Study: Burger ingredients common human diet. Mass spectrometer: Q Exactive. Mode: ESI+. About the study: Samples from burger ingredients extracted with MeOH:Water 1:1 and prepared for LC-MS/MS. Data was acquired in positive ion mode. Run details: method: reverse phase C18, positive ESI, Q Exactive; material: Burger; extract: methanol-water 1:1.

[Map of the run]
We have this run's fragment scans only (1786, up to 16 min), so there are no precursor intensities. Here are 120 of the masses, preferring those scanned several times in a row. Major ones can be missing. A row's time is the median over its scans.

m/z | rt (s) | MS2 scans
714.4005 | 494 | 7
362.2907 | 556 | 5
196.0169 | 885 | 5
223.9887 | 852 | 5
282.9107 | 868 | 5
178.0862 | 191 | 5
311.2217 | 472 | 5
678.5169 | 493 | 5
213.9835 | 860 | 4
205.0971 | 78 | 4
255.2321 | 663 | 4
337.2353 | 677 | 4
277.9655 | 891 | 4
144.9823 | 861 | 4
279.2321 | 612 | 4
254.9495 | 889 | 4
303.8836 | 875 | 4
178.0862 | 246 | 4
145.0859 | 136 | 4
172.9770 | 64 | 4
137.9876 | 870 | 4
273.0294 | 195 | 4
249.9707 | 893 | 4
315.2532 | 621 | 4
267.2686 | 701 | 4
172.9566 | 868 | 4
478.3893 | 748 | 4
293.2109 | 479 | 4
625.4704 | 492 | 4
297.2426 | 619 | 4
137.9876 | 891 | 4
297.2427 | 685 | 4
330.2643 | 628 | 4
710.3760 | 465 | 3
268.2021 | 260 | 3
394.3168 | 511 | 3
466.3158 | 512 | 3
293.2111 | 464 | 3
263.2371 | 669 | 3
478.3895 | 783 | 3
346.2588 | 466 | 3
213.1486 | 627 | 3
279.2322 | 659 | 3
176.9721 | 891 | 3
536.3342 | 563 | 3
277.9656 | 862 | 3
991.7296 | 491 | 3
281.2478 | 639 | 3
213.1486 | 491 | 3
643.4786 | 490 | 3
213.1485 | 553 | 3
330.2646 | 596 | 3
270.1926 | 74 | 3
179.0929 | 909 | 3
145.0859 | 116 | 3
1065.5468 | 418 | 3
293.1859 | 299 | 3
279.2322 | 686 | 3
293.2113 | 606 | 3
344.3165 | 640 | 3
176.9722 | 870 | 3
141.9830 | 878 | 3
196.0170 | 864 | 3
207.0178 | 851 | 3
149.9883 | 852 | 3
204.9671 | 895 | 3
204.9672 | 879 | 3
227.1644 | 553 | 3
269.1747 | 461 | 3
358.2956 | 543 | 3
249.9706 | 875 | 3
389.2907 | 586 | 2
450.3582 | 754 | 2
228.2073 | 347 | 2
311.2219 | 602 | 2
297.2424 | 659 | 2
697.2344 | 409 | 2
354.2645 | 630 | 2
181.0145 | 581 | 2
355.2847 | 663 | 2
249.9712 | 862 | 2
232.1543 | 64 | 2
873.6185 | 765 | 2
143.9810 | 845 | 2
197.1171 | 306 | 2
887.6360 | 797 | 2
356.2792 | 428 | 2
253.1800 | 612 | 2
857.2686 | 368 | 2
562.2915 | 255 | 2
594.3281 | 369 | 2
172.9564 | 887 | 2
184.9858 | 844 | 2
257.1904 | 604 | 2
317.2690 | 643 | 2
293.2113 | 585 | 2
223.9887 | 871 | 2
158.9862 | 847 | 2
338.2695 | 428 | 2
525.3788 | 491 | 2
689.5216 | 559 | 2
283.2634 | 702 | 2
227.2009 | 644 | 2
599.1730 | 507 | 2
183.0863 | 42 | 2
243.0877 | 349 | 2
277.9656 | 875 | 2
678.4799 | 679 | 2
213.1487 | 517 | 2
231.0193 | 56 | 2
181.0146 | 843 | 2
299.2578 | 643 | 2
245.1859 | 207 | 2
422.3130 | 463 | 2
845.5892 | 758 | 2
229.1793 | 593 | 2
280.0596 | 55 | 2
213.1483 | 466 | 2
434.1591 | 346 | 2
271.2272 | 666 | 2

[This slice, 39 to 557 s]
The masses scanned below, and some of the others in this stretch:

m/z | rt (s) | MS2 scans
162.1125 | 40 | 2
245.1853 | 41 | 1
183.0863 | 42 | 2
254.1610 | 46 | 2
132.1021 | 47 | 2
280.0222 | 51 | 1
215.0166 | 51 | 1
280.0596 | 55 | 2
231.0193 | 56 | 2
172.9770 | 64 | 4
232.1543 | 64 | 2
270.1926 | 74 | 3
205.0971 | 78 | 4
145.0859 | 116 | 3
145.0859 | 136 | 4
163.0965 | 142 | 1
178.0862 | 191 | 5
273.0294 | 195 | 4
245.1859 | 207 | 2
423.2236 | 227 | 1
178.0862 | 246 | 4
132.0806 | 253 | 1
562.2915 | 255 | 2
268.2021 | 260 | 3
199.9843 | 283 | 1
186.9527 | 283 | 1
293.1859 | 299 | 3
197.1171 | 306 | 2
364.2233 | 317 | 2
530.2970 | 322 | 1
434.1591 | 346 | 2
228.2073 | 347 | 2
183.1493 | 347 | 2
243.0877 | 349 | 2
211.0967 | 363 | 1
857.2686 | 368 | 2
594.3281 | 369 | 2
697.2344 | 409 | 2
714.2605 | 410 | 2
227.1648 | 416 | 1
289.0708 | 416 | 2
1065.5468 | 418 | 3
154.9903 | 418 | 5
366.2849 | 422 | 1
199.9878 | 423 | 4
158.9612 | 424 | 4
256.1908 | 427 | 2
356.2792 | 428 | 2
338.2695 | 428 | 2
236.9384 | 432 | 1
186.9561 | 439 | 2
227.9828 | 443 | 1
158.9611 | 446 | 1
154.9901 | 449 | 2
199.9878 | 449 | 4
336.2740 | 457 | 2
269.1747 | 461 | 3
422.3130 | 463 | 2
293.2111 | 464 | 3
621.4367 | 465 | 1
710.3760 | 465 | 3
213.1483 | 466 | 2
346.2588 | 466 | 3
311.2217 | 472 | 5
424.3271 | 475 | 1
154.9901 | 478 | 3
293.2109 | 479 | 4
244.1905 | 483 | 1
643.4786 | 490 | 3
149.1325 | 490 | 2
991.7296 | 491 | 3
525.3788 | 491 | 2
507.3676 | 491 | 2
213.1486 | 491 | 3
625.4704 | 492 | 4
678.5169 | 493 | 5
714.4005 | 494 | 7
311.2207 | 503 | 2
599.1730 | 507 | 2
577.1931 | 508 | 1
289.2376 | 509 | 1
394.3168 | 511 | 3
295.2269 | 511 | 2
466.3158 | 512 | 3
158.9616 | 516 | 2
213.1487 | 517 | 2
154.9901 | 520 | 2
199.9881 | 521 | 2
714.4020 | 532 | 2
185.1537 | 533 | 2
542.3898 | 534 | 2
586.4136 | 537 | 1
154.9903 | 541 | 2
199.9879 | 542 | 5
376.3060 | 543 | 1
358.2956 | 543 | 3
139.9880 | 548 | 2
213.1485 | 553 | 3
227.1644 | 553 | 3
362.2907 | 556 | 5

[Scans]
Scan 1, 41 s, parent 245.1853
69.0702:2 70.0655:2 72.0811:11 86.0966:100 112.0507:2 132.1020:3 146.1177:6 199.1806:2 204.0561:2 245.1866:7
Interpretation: Ion C12H25N2O3+, likely [M+H]+ of C12H24N2O3; structure open. Class: Carboxylic acids and derivatives.
Peak formulas, by exact mass:
- 245.1866 C12H25N2O3+ (precursor)
- 146.1177 C7H16NO2+
- 86.0966 C5H12N+
- 72.0811 C4H10N+
Ranked candidates for C12H24N2O3 [M+H]+:
- 0.06 Isoleucylisoleucine, CCC(C)C(N)C(=O)NC(C(=O)O)C(C)CC
- 0.05 Leucylleucine, CC(C)CC(N)C(=O)NC(CC(C)C)C(=O)O
- 0.05 H-Leu-Ile-OH, CCC(C)C(NC(=O)C(N)CC(C)C)C(=O)O
- 0.04 H-Ile-Leu-OH, CCC(C)C(N)C(=O)NC(CC(C)C)C(=O)O
- 0.80 not listed

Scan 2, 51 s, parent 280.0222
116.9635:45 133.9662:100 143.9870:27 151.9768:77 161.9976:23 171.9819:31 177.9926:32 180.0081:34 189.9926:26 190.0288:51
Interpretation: Reads as inorganic or metal-containing ion.

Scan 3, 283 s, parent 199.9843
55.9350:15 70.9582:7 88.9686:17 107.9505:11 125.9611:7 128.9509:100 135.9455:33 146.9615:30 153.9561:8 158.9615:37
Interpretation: Reads as inorganic or metal-containing ion.

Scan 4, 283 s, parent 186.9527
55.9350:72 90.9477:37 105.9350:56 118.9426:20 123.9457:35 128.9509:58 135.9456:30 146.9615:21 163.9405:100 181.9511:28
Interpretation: Reads as inorganic or metal-containing ion.

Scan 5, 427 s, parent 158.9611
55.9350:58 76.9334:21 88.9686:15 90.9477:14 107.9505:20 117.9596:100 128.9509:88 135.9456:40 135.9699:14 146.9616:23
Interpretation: Reads as inorganic or metal-containing ion.

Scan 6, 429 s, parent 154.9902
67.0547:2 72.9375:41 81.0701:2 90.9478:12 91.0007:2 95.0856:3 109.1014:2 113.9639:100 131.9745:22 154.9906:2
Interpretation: Reads as inorganic or metal-containing ion.

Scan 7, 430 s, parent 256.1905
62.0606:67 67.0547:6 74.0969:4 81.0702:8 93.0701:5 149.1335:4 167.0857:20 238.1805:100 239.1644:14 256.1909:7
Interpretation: A weak lead: NAE 12:2;O, C14H25NO3, [M+H]+.
Peak formulas, by exact mass:
- 256.1909 C14H26NO3+ (precursor)
- 239.1644 C14H23O3+
- 238.1805 C14H24NO2+
- 149.1335 C11H17+
- 93.0701 C7H9+
- 81.0702 C6H9+
- 74.0969 C4H12N+
- 67.0547 C5H7+
- 62.0606 C2H8NO+

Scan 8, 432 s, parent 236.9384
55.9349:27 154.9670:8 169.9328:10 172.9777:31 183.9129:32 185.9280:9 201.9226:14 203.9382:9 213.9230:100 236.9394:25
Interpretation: Reads as inorganic or metal-containing ion.

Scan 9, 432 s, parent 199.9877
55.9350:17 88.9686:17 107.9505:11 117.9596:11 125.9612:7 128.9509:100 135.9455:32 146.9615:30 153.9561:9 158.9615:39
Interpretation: Reads as inorganic or metal-containing ion.

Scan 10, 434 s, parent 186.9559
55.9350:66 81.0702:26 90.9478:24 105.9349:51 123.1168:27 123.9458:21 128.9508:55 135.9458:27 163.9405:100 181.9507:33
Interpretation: Reads as inorganic or metal-containing ion.

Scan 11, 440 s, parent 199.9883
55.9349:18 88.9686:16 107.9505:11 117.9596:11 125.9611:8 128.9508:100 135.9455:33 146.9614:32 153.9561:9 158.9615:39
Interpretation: Reads as inorganic or metal-containing ion.

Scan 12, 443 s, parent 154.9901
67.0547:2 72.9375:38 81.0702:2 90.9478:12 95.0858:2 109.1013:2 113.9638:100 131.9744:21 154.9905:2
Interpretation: Reads as inorganic or metal-containing ion.

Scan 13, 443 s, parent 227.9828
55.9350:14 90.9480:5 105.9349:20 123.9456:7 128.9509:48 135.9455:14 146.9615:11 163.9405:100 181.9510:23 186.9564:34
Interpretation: Reads as inorganic or metal-containing ion.

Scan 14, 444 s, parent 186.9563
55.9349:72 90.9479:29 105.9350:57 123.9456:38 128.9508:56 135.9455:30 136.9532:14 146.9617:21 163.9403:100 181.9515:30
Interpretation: Reads as inorganic or metal-containing ion.

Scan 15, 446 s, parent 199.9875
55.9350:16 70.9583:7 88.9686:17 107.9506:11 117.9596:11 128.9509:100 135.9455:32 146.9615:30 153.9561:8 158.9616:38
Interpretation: Reads as inorganic or metal-containing ion.

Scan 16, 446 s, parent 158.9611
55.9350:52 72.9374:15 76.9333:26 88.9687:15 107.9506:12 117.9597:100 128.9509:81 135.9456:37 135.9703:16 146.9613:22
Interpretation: Reads as inorganic or metal-containing ion.

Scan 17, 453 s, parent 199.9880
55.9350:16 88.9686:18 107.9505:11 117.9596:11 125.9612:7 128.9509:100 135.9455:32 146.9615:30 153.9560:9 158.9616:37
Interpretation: Reads as inorganic or metal-containing ion.

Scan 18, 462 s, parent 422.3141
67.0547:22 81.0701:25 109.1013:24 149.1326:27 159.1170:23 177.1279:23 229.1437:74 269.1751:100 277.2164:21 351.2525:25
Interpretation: Low-mass fragments fit 159.1170 C12H15+, 149.1326 C11H17+, 109.1013 C8H13+, 81.0701 C6H9+, 67.0547 C5H7+. No formula scored well. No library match.

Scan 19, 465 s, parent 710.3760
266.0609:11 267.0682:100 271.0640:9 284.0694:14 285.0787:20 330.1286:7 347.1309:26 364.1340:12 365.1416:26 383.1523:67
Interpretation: Formula candidates: C36H56NO13+ 0.34. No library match.

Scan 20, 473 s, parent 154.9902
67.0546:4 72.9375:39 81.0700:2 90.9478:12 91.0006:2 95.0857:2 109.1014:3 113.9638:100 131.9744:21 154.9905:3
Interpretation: Reads as inorganic or metal-containing ion.

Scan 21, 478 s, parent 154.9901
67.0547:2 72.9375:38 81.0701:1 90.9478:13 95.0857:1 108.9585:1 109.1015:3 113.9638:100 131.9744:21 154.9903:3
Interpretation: Reads as inorganic or metal-containing ion.

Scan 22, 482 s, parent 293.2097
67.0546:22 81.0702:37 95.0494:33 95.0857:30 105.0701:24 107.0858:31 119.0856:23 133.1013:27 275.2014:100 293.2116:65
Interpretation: Best ion formula, uncertain: C18H29O3+. This scan alone may not settle the call.
Peak formulas, by exact mass:
- 293.2116 C18H29O3+ (precursor)
- 275.2014 C18H27O2+
- 133.1013 C10H13+
- 119.0856 C9H11+
- 107.0858 C8H11+
- 105.0701 C8H9+
- 95.0857 C7H11+
- 95.0494 C6H7O+
- 81.0702 C6H9+
- 67.0546 C5H7+

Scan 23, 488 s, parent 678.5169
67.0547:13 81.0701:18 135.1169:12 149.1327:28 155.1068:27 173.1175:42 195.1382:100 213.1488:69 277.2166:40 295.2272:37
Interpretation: Ion C36H72NO10+, likely [M+NH4]+ of C36H68O10; structure open.
Peak formulas, by exact mass:
- 295.2272 C18H31O3+
- 277.2166 C18H29O2+
- 213.1488 C12H21O3+
- 195.1382 C12H19O2+
- 173.1175 C9H17O3+
- 155.1068 C9H15O2+
- 149.1327 C11H17+
- 135.1169 C10H15+
- 81.0701 C6H9+
- 67.0547 C5H7+

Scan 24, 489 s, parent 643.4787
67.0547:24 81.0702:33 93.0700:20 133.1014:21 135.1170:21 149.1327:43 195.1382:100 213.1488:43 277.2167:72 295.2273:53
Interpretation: Appears at about the same time as scan 23, and together they fit one molecule, C36H68O10, as [M+NH4]+ there and [M+H-H2O]+ here. So this ion is probably C36H67O9+.
Peak formulas, by exact mass:
- 295.2273 C18H31O3+
- 277.2167 C18H29O2+
- 213.1488 C12H21O3+
- 195.1382 C12H19O2+
- 149.1327 C11H17+
- 135.1170 C10H15+
- 133.1014 C10H13+
- 93.0700 C7H9+
- 81.0702 C6H9+
- 67.0547 C5H7+

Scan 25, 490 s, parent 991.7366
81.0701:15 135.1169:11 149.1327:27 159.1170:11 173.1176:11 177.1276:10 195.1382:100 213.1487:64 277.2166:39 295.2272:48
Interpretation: Low-mass fragments fit 173.1176 C9H17O3+, 159.1170 C12H15+, 149.1327 C11H17+, 135.1169 C10H15+, 81.0701 C6H9+. No formula scored well. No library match.

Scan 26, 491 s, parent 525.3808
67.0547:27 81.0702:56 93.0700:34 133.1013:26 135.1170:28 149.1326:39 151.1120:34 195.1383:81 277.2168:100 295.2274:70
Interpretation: Low-mass fragments fit 151.1120 C10H15O+, 149.1326 C11H17+, 135.1170 C10H15+, 133.1013 C10H13+, 93.0700 C7H9+, 81.0702 C6H9+, 67.0547 C5H7+. Formula candidates: C30H53O7+ 0.35. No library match.

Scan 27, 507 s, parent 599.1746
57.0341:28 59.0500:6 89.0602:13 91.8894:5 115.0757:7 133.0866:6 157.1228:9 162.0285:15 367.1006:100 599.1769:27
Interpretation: Ion C28H32NaO13+, likely [M+Na]+ of C28H32O13; structure open.
Peak formulas, by exact mass:
- 599.1769 C28H32NaO13+ (precursor)
- 367.1006 C15H20NaO9+
- 162.0285 C7H7NaO3+•
- 157.1228 C9H17O2+
- 133.0866 C6H13O3+
- 115.0757 C6H11O2+
- 89.0602 C4H9O2+
- 59.0500 C3H7O+
- 57.0341 C3H5O+

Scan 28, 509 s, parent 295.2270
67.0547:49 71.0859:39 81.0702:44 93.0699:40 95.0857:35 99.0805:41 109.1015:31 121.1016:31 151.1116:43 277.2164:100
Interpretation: Ion C18H31O3+, likely [M+H]+ of C18H30O3; structure open.
Peak formulas, by exact mass:
- 277.2164 C18H29O2+
- 151.1116 C10H15O+
- 121.1016 C9H13+
- 109.1015 C8H13+
- 99.0805 C6H11O+
- 95.0857 C7H11+
- 93.0699 C7H9+
- 81.0702 C6H9+
- 71.0859 C5H11+
- 67.0547 C5H7+

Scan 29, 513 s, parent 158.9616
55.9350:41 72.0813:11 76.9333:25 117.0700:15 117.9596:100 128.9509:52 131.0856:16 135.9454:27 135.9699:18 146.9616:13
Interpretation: Reads as salt cluster ion.

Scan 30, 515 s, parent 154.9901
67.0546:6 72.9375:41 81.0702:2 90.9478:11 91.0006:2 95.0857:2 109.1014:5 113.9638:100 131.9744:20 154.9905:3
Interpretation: Reads as inorganic or metal-containing ion.

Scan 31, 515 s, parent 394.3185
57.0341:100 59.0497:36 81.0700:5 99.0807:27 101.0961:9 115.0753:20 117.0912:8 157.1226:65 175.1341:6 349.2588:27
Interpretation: Best ion formula, uncertain: C20H44NO6+. This scan alone may not settle the call.
Peak formulas, by exact mass:
- 349.2588 C18H37O6+
- 157.1226 C9H17O2+
- 117.0912 C6H13O2+
- 115.0753 C6H11O2+
- 101.0961 C6H13O+
- 99.0807 C6H11O+
- 81.0700 C6H9+
- 59.0497 C3H7O+
- 57.0341 C3H5O+

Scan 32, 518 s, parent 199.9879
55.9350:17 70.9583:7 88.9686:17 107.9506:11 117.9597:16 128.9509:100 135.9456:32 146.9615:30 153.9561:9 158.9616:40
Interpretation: Reads as inorganic or metal-containing ion.

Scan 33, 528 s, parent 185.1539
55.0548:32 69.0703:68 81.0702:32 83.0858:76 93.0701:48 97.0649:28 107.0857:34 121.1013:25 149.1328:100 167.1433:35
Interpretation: Likely delta-Undecalactone, CCCCCCC1CCCC(=O)O1 or a close isomer (C11H20O2, [M+H]+).
Peak formulas, by exact mass:
- 167.1433 C11H19O+
- 149.1328 C11H17+
- 121.1013 C9H13+
- 107.0857 C8H11+
- 97.0649 C6H9O+
- 93.0701 C7H9+
- 83.0858 C6H11+
- 81.0702 C6H9+
- 69.0703 C5H9+
- 55.0548 C4H7+
Ranked candidates:
- 0.22 delta-Undecalactone, CCCCCCC1CCCC(=O)O1 as [M+H]+
- 0.06 11-hydroxyundecanoic acid, O=C(O)CCCCCCCCCCO as [M+H-H2O]+
- 0.04 CCCCCCC1(C)CCC(=O)O1 as [M+H]+
- 0.68 not listed

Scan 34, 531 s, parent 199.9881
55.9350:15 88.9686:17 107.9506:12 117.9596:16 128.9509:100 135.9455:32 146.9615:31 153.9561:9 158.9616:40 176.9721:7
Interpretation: Reads as inorganic or metal-containing ion.

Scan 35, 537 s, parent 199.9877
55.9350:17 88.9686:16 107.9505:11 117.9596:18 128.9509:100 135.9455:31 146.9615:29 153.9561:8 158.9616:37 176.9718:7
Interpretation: Reads as inorganic or metal-containing ion.

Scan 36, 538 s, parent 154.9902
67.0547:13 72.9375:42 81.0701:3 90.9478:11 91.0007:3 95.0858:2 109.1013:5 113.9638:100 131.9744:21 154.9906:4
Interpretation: Reads as inorganic or metal-containing ion.

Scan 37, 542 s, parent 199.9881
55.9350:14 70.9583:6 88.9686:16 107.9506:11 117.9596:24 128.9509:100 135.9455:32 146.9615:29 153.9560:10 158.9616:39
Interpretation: Reads as inorganic or metal-containing ion.

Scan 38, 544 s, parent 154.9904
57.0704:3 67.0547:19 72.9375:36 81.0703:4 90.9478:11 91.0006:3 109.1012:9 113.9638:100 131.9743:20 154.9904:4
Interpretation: Reads as inorganic or metal-containing ion.

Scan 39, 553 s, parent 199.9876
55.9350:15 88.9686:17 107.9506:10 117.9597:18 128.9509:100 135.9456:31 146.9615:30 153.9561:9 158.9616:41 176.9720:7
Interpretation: Reads as inorganic or metal-containing ion.

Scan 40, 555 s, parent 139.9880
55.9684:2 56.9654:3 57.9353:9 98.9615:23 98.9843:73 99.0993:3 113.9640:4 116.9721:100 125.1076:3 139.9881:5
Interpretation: Reads as inorganic or metal-containing ion.

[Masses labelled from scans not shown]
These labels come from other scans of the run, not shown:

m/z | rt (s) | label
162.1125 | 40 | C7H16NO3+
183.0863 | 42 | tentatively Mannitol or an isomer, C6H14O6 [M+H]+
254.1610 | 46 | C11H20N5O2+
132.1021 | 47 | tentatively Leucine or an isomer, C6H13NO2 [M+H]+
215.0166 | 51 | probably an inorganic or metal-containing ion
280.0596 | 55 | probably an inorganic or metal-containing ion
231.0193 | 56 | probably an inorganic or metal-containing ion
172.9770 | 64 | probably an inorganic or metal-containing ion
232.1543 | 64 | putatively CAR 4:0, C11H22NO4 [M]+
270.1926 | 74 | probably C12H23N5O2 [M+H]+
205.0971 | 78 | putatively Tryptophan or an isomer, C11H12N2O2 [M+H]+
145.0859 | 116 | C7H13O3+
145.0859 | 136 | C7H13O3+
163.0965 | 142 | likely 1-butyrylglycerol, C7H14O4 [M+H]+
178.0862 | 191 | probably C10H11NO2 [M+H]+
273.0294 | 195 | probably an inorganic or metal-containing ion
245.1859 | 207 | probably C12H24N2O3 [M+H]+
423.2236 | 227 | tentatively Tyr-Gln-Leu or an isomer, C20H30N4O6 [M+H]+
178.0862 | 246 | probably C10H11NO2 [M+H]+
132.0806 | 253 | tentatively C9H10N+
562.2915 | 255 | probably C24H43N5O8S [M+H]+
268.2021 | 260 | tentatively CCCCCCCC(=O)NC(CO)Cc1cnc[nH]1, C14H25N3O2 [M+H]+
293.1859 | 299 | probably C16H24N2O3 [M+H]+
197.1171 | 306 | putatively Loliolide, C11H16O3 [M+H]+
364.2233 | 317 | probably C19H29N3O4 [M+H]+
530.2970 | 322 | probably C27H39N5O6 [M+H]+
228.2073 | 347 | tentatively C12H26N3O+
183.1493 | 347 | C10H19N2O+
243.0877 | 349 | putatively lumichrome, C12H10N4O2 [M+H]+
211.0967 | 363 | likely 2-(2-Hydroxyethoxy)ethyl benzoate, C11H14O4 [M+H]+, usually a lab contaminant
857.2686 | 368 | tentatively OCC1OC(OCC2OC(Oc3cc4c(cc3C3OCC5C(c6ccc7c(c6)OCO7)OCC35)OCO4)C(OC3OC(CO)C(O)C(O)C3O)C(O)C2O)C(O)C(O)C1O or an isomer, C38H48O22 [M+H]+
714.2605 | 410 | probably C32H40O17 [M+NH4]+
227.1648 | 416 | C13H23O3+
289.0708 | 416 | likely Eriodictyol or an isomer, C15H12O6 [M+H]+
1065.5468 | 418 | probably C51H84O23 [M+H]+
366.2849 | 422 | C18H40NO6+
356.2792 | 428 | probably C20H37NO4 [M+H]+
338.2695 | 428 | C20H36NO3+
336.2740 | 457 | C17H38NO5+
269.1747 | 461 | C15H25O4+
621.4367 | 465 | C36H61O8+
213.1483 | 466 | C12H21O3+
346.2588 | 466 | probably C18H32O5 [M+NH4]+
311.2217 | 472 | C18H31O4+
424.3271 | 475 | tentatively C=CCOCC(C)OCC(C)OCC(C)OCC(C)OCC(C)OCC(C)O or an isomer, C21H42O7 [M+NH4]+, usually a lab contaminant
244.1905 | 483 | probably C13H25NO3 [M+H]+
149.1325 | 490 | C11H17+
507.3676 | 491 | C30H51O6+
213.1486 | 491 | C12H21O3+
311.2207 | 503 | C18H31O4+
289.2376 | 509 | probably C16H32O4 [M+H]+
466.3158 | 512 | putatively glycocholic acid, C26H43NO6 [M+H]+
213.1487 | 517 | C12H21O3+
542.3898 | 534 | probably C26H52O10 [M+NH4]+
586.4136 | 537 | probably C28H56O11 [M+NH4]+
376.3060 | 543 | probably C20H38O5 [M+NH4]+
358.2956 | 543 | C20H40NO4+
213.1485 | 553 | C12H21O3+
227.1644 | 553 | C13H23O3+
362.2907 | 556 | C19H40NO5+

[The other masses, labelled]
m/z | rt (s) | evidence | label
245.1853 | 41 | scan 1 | probably C12H24N2O3 [M+H]+
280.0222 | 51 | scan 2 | probably an inorganic or metal-containing ion
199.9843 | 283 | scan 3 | probably an inorganic or metal-containing ion
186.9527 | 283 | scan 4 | probably an inorganic or metal-containing ion
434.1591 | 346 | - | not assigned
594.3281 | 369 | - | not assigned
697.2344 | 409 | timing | probably [M+H]+ of the molecule that gives 714.2605 (C32H40O17)
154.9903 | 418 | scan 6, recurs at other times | probably an inorganic or metal-containing ion (perhaps background, or a peak's tail)
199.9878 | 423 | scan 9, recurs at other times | probably an inorganic or metal-containing ion (perhaps background, or a peak's tail)
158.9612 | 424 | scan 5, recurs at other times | probably an inorganic or metal-containing ion (perhaps background, or a peak's tail)
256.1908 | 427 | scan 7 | tentatively NAE 12:2;O, C14H25NO3 [M+H]+
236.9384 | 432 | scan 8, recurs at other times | probably an inorganic or metal-containing ion (perhaps background, or a peak's tail)
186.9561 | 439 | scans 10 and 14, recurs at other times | probably an inorganic or metal-containing ion (perhaps background, or a peak's tail)
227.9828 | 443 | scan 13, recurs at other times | probably an inorganic or metal-containing ion (perhaps background, or a peak's tail)
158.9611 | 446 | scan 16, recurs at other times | probably an inorganic or metal-containing ion (perhaps background, or a peak's tail)
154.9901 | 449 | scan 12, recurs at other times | probably an inorganic or metal-containing ion (perhaps background, or a peak's tail)
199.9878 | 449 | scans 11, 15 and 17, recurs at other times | probably an inorganic or metal-containing ion (perhaps background, or a peak's tail)
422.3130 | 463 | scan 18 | not assigned
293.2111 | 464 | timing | probably [M+H-2H2O]+ of the molecule that gives 346.2588 (C18H32O5)
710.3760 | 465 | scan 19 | not assigned
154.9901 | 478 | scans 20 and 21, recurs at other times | probably an inorganic or metal-containing ion (perhaps background, or a peak's tail)
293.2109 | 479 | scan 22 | tentatively C18H29O3+
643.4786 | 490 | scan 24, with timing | probably [M+H-H2O]+ of the molecule that gives 678.5169 (C36H68O10)
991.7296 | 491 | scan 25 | not assigned
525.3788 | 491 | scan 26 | not assigned
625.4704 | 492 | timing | probably [M+H-2H2O]+ of the molecule that gives 678.5169 (C36H68O10)
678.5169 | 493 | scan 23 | probably C36H68O10 [M+NH4]+
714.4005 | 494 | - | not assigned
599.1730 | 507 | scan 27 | probably C28H32O13 [M+Na]+
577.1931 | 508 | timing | probably [M+H]+ of the molecule that gives 599.1730 (C28H32O13)
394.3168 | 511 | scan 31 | tentatively C20H44NO6+
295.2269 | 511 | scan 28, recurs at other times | probably C18H30O3 [M+H]+ (perhaps background, or a peak's tail)
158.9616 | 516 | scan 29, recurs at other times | probably a salt cluster ion (perhaps background, or a peak's tail)
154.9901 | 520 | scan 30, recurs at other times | probably an inorganic or metal-containing ion (perhaps background, or a peak's tail)
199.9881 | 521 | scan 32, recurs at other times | probably an inorganic or metal-containing ion (perhaps background, or a peak's tail)
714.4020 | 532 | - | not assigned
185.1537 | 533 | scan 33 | likely delta-Undecalactone or an isomer, C11H20O2 [M+H]+
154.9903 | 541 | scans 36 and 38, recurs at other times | probably an inorganic or metal-containing ion (perhaps background, or a peak's tail)
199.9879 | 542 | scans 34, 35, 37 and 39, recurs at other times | probably an inorganic or metal-containing ion (perhaps background, or a peak's tail)
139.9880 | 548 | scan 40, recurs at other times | probably an inorganic or metal-containing ion (perhaps background, or a peak's tail)

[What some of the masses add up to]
- At 410 s, 2 masses probably come from one molecule, C32H40O17: 714.2605 [M+NH4]+ and 697.2344 [M+H]+.
- At 466 s, 2 masses probably come from one molecule, C18H32O5: 346.2588 [M+NH4]+ and 293.2111 [M+H-2H2O]+.
- At 493 s, 3 masses probably come from one molecule, C36H68O10: 678.5169 [M+NH4]+, 643.4786 [M+H-H2O]+ and 625.4704 [M+H-2H2O]+.
- At 507 s, 2 masses probably come from one molecule, C28H32O13: 599.1730 [M+Na]+ and 577.1931 [M+H]+.